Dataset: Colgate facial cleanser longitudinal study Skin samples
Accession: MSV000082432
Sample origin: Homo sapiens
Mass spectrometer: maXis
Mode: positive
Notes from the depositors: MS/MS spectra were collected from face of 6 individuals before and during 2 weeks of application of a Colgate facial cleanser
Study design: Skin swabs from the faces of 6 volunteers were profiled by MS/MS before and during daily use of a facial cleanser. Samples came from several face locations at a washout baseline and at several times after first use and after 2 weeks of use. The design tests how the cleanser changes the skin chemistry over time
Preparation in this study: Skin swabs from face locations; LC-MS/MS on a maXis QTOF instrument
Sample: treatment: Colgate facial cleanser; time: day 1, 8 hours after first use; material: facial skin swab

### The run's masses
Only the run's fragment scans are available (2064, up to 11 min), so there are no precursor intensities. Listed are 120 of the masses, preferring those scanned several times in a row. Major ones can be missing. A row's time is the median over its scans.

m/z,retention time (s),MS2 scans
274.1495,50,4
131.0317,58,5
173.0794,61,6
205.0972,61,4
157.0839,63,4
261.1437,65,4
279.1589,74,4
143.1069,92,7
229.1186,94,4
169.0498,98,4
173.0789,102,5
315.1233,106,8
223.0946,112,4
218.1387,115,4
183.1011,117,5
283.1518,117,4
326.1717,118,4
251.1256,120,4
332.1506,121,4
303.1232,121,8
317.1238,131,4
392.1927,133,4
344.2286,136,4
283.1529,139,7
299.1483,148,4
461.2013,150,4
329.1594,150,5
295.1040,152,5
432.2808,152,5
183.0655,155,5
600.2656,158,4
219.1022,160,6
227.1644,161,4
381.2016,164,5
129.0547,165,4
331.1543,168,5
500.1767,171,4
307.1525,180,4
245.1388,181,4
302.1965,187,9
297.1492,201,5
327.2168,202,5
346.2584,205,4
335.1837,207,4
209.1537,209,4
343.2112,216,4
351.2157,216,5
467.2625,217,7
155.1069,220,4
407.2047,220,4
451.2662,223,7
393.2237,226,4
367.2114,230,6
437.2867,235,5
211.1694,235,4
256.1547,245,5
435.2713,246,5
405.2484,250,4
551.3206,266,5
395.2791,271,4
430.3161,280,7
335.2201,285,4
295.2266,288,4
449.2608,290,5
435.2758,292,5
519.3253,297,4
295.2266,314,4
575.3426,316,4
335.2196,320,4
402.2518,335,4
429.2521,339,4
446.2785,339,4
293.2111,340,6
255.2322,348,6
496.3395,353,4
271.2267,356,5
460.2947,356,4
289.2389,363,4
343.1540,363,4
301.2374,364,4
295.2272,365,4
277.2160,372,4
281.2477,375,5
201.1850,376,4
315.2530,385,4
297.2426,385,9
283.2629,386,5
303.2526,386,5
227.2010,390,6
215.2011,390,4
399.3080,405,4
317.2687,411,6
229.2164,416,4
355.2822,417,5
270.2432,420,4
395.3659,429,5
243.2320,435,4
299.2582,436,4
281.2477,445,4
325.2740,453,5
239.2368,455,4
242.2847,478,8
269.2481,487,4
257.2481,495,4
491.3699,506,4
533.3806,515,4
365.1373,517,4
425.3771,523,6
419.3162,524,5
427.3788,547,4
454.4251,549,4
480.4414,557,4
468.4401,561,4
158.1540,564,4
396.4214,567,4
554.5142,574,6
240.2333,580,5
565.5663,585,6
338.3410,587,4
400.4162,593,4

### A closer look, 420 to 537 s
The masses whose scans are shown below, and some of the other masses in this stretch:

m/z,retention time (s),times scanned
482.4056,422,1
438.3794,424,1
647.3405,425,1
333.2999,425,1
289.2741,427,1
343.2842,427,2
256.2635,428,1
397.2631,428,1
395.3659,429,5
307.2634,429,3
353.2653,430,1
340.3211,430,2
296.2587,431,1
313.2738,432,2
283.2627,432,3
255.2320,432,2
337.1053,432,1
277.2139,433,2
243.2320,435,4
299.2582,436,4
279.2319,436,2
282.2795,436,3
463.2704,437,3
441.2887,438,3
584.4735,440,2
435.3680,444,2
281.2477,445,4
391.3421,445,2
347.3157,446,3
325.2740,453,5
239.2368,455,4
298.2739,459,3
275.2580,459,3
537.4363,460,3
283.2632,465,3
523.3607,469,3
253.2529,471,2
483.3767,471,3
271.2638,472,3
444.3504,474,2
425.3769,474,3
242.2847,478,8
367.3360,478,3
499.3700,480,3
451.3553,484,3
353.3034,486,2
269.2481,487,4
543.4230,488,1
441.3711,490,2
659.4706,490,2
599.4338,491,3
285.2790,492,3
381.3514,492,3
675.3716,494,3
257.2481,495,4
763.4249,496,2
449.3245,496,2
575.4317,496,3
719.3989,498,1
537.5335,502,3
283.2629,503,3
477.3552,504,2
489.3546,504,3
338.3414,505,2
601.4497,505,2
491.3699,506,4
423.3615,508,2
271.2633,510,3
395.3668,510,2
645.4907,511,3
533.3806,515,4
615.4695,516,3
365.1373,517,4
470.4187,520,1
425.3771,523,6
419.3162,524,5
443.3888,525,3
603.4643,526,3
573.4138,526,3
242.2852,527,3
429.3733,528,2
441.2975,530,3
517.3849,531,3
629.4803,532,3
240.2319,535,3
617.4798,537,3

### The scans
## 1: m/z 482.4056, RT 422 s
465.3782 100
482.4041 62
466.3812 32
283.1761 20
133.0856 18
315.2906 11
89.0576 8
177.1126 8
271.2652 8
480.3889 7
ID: C25H56NO7+; most likely C25H52O7 as [M+NH4]+. No structure assigned. (p = 0.85). Likely class: Organooxygen compounds.
Chance of each structure for C25H52O7 [M+NH4]+: CCCCCCCCCCCCCOCCOCCOCCOCCOCCOCCO, p=33%; CC(C)CCCCCCCCCCOCCOCCOCCOCCOCCOCCO, p=15%; not listed, p=52%
Fragment ions: 482.4041 = C25H56NO7+ (precursor); 465.3782 = C25H53O7+ (NH3 lost); 283.1761 = C12H27O7+

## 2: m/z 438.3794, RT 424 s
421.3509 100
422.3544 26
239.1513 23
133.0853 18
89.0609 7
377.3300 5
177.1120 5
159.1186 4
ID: C23H52NO6+; most likely C23H48O6 as [M+NH4]+. No structure assigned. (p = 0.92). Likely class: Organooxygen compounds.
Chance of each structure for C23H48O6 [M+NH4]+: 2-[2-[2-[2-(2-tridecoxyethoxy)ethoxy]ethoxy]ethoxy]ethanol, CCCCCCCCCCCCCOCCOCCOCCOCCOCCO, p=37%; CCCCCCCCCCC(C)COCCOCCOCCOCCOCCO (in silico), p=3%; not listed, p=60%
Fragment ions: 421.3509 = C23H49O6+ (NH3 lost)

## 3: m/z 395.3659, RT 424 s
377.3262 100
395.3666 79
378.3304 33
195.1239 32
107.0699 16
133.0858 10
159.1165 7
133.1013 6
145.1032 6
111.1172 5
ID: Tentative composition C29H47+. This scan alone may not settle the call. Much of the strong signal is not assigned to this ion.

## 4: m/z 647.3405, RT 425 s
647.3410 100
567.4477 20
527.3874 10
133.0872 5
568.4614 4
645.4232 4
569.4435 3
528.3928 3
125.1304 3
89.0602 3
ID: Small ions: 89.0602 C4H9O2+.

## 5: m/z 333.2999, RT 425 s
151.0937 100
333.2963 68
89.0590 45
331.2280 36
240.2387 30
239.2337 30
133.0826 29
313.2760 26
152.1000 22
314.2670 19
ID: C19H41O4+; most likely C19H40O4 as [M+H]+. No structure assigned. Much of the strong signal is not assigned to this ion.

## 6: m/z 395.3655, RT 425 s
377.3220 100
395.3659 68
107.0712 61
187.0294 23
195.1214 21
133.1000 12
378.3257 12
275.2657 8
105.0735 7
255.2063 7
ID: Tentative composition C29H47+. This scan alone may not settle the call. Much of the strong signal is not assigned to this ion.

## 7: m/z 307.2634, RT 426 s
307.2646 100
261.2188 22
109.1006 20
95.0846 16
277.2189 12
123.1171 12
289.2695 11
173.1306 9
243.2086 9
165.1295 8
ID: A weak lead: FA 18:3 ethyl ester, C20H34O2, [M+H]+.

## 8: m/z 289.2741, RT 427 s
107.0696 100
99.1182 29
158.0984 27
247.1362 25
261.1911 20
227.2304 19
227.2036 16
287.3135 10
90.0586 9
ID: The ion is C17H37O3+. This scan alone may not settle the call.

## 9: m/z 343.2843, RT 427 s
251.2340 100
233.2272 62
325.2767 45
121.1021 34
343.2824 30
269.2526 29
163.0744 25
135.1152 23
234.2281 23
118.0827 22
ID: The ion is C20H39O4+. This scan alone may not settle the call. Much of the strong signal is not assigned to this ion.

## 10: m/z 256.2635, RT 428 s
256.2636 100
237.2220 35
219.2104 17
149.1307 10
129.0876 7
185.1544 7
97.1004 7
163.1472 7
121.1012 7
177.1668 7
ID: Tentative composition C16H34NO+. This scan alone may not settle the call.

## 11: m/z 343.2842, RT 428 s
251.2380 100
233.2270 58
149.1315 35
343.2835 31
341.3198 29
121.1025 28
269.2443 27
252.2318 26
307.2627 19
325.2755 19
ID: Probably MG 17:1, C20H38O4, as [M+H]+. (p = 0.75).
Fragment ions: 343.2835 = C20H39O4+ (precursor); 325.2755 = C20H37O3+ (H2O lost); 307.2627 = C20H35O2+ (2 H2O lost); 251.2380 = C17H31O+ (C3H8O3 lost); 233.2270 = C17H29+; 149.1315 = C11H17+

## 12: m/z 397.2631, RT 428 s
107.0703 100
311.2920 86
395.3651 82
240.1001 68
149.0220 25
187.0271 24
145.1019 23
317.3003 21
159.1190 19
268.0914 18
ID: Tentative composition C19H41O6S+. This scan alone may not settle the call. Much of the strong signal is not assigned to this ion.

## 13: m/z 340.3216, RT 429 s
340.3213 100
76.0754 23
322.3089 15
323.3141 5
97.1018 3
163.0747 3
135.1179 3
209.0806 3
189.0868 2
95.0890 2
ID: A weak lead: FA 18:1 amide of isopropanolamine, C21H41NO2, [M+H]+. (p = 0.67).
Fragment ions: 340.3213 = C21H42NO2+ (precursor); 322.3089 = C21H40NO+ (H2O lost); 135.1179 = C10H15+; 97.1018 = C7H13+; 76.0754 = C3H10NO+

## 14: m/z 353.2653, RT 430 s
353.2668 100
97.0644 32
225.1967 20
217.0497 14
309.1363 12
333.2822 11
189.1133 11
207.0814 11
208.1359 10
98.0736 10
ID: The ion is C19H38NaO4+. This ion alone may not settle the call.

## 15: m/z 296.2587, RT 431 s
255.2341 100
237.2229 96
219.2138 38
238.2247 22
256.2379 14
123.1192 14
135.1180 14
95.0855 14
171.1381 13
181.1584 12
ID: Tentative composition C18H34NO2+. This scan alone may not settle the call.

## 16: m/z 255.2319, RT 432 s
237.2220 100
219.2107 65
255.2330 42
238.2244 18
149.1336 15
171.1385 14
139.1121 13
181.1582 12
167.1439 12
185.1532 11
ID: Probably FA 16:1, C16H30O2, as [M+H]+. (p = 0.80).
Fragment ions: 255.2330 = C16H31O2+ (precursor); 237.2220 = C16H29O+ (H2O lost); 219.2107 = C16H27+ (2 H2O lost); 185.1532 = C11H21O2+ (C5H10 lost); 181.1582 = C12H21O+ (C4H10O lost); 171.1385 = C10H19O2+ (C6H12 lost); 167.1439 = C11H19O+ (C5H12O lost); 139.1121 = C9H15O+

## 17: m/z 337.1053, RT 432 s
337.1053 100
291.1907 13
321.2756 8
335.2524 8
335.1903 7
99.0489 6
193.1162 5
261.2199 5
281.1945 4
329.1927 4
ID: Tentative composition C18H18NaO5+. This ion alone may not settle the call.

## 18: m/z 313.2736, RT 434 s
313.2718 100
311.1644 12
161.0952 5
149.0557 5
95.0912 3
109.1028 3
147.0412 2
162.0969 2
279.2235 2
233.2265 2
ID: Tentative composition C19H37O3+. This scan alone may not settle the call.

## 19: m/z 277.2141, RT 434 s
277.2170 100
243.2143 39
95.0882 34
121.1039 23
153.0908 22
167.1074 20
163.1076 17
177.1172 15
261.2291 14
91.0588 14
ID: Elutes with scan 16, and the two masses fit one molecule, C16H30O2, as [M+H]+ there and [M+Na]+ here. From this scan alone: Unassigned.

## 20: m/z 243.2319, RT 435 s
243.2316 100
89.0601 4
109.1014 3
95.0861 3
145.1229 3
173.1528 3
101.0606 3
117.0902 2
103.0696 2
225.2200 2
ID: C15H31O2+; most likely C15H30O2 as [M+H]+. No structure assigned. (p = 0.86).
Chance of each structure for C15H30O2 [M+H]+: Methyl tetradecanoate, CCCCCCCCCCCCCC(=O)OC, p=46%; Tridecyl acetate, CCCCCCCCCCCCCOC(C)=O, p=4%; 2-Methylbutyl decanoate, CCCCCCCCCC(=O)OCC(C)CC, p=4%; not listed, p=46%
Fragment ions: 243.2316 = C15H31O2+ (precursor); 225.2200 = C15H29O+ (H2O lost); 173.1528 = C10H21O2+ (C5H10 lost); 145.1229 = C8H17O2+ (C7H14 lost); 117.0902 = C6H13O2+; 109.1014 = C8H13+; 101.0606 = C5H9O2+; 95.0861 = C7H11+

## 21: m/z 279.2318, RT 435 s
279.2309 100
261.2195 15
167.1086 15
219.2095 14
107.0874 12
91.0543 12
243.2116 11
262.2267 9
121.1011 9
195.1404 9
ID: The ion is C18H31O2+.

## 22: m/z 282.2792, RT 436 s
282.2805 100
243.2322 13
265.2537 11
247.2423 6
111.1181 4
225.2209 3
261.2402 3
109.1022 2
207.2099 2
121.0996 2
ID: The ion is C18H36NO+. (p = 0.99).
Fragment ions: 282.2805 = C18H36NO+ (precursor); 265.2537 = C18H33O+ (NH3 lost); 247.2423 = C18H31+ (H2O + NH3 lost); 225.2209 = C15H29O+ (C3H7N lost); 207.2099 = C15H27+ (C3H9NO lost); 109.1022 = C8H13+

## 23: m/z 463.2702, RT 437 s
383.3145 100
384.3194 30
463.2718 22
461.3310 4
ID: [M+Na]+ of C21H44O7S; a weak lead is 2-[2-(2-pentadecoxyethoxy)ethoxy]ethyl hydrogen sulfate, CCCCCCCCCCCCCCCOCCOCCOCCOS(=O)(=O)O or something close to it. (p = 0.70). Likely class: Organic sulfuric acids and derivatives.
Fragment ions: 463.2718 = C21H44NaO7S+ (precursor); 383.3145 = C21H44NaO4+ (SO3 lost)

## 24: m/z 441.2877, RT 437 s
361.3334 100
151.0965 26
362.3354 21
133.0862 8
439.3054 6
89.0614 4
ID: Appears at about the same time as scan 23, and the two masses fit one molecule, C21H44O7S, as [M+Na]+ there and [M+H]+ here. The ion is then C21H45O7S+.
Chance of each structure for C21H44O7S [M+H]+: 2-[2-(2-pentadecoxyethoxy)ethoxy]ethyl hydrogen sulfate, CCCCCCCCCCCCCCCOCCOCCOCCOS(=O)(=O)O, p=27%; CCCCCCC(CCCC)COCCOCCOCCOCCCS(=O)(=O)O, p=9%; not listed, p=64%
Fragment ions: 361.3334 = C21H45O4+ (SO3 lost); 151.0965 = C6H15O4+; 133.0862 = C6H13O3+

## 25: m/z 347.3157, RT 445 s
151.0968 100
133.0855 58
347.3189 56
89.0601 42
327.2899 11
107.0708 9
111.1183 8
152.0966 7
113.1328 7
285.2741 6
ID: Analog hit: Triethylene Glycol Monododecyl Ether | CCCCCCCCCCCCOCCOCCOCCO | [M+H]+ | delta +28.0313 | +C2H4. That gives C20H42O4 ([M+H]+). Treat the relationship as a lead only.
Fragment ions: 347.3189 = C20H43O4+ (precursor); 151.0968 = C6H15O4+; 113.1328 = C8H17+; 107.0708 = C4H11O3+

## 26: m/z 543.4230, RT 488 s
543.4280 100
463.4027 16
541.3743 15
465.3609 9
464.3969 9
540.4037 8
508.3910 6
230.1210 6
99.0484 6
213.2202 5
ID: No annotation.

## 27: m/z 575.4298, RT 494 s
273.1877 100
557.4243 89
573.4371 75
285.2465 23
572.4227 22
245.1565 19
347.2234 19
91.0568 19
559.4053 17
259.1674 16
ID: Tentative composition C35H59O6+. This scan alone may not settle the call. Much of the strong signal is not assigned to this ion.

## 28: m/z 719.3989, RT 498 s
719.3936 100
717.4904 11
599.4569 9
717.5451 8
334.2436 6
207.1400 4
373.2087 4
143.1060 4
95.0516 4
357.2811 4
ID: No confident match or formula.

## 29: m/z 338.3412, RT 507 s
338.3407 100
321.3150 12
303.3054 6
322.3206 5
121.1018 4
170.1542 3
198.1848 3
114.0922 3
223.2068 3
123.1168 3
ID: The ion is C22H44NO+. (p = 1.00).
Fragment ions: 338.3407 = C22H44NO+ (precursor); 321.3150 = C22H41O+ (NH3 lost); 303.3054 = C22H39+ (H2O + NH3 lost); 223.2068 = C15H27O+; 198.1848 = C12H24NO+; 170.1542 = C10H20NO+; 123.1168 = C9H15+; 121.1018 = C9H13+; 114.0922 = C6H12NO+

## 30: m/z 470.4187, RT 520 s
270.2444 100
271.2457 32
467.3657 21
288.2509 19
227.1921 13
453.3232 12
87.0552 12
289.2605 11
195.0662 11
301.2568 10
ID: The ion is C28H56NO4+.

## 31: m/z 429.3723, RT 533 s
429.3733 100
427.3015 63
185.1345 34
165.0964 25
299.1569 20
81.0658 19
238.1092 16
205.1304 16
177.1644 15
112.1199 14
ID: Tentative composition C29H49O2+. Much of the strong signal is not assigned to this ion.

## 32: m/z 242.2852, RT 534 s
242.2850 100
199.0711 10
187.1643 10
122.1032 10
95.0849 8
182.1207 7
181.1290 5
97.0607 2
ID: The ion is C16H36N+. This scan alone may not settle the call.

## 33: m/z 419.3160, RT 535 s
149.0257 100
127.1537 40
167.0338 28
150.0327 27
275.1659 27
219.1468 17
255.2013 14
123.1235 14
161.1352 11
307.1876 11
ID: Tentative composition C26H43O4+. Much of the strong signal is not assigned to this ion.

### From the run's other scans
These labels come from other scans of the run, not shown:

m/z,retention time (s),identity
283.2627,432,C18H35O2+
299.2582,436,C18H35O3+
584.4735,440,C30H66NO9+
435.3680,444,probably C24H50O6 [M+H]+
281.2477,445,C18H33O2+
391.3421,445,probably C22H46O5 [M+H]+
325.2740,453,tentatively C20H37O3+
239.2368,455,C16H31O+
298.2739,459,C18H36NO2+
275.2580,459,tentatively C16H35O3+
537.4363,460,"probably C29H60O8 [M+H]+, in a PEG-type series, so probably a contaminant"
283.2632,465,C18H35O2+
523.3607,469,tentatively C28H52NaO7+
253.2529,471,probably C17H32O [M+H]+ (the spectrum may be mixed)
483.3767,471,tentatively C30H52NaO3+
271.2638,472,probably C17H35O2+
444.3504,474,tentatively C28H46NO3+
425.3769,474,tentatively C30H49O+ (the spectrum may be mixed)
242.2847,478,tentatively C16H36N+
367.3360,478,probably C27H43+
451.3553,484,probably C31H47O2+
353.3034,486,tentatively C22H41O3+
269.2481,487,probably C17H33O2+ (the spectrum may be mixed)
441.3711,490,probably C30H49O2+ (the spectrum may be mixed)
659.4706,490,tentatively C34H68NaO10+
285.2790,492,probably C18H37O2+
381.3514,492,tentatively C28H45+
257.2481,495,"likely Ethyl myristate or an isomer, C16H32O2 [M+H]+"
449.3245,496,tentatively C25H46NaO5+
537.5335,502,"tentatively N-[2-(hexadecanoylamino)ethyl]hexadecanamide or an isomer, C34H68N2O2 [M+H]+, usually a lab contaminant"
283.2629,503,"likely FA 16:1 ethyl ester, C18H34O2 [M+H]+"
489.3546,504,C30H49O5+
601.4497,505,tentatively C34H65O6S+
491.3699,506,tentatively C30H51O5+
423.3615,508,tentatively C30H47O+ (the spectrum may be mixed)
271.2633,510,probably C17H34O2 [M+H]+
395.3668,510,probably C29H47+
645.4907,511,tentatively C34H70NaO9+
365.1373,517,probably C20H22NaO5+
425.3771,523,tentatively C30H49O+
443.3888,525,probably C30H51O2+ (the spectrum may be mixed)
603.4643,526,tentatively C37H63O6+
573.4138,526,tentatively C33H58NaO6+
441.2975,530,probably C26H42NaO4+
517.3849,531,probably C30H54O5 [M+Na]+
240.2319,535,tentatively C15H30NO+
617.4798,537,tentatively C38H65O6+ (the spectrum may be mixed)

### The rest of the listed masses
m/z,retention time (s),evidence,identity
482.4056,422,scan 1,probably C25H52O7 [M+NH4]+
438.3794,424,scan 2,probably C23H48O6 [M+NH4]+
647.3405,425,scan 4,unknown
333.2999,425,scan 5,probably C19H40O4 [M+H]+ (the spectrum may be mixed)
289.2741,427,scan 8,probably C17H37O3+
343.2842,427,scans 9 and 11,"likely MG 17:1, C20H38O4 [M+H]+"
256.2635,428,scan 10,tentatively C16H34NO+
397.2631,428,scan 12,tentatively C19H41O6S+ (the spectrum may be mixed)
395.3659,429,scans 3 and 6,tentatively C29H47+ (the spectrum may be mixed)
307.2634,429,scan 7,"tentatively FA 18:3 ethyl ester, C20H34O2 [M+H]+"
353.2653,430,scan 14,probably C19H38NaO4+
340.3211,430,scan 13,"tentatively FA 18:1 amide of isopropanolamine, C21H41NO2 [M+H]+, usually a lab contaminant"
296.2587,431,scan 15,tentatively C18H34NO2+
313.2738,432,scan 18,tentatively C19H37O3+
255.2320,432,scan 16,"likely FA 16:1, C16H30O2 [M+H]+"
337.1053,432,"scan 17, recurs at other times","tentatively C18H18NaO5+ (perhaps background, or a peak's tail)"
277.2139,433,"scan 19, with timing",probably [M+Na]+ of the molecule that gives 255.2320 (likely FA 16:1)
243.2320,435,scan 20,probably C15H30O2 [M+H]+
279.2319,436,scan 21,probably C18H31O2+
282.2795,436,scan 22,C18H36NO+
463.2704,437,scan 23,"tentatively 2-[2-(2-pentadecoxyethoxy)ethoxy]ethyl hydrogen sulfate or an isomer, C21H44O7S [M+Na]+, usually a lab contaminant"
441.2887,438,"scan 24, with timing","probably [M+H]+ of the molecule that gives 463.2704 (C21H44O7S), usually a lab contaminant"
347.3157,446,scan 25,probably C20H42O4 [M+H]+
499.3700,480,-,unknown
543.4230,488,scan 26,unknown
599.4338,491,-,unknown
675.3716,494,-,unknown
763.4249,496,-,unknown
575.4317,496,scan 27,tentatively C35H59O6+ (the spectrum may be mixed)
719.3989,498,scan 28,unknown
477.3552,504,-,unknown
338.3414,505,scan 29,C22H44NO+
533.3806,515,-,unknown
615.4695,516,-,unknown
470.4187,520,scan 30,probably C28H56NO4+
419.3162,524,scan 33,tentatively C26H43O4+ (the spectrum may be mixed)
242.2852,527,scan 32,probably C16H36N+
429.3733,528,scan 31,tentatively C29H49O2+ (the spectrum may be mixed)
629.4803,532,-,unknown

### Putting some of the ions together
- At 432 s, 2 masses probably come from one molecule, likely FA 16:1 (C16H30O2): 255.2320 [M+H]+ and 277.2139 [M+Na]+.
- At 437 s, 2 masses probably come from one molecule, tentatively 2-[2-(2-pentadecoxyethoxy)ethoxy]ethyl hydrogen sulfate or an isomer (C21H44O7S), usually a lab contaminant: 463.2704 [M+Na]+ and 441.2887 [M+H]+.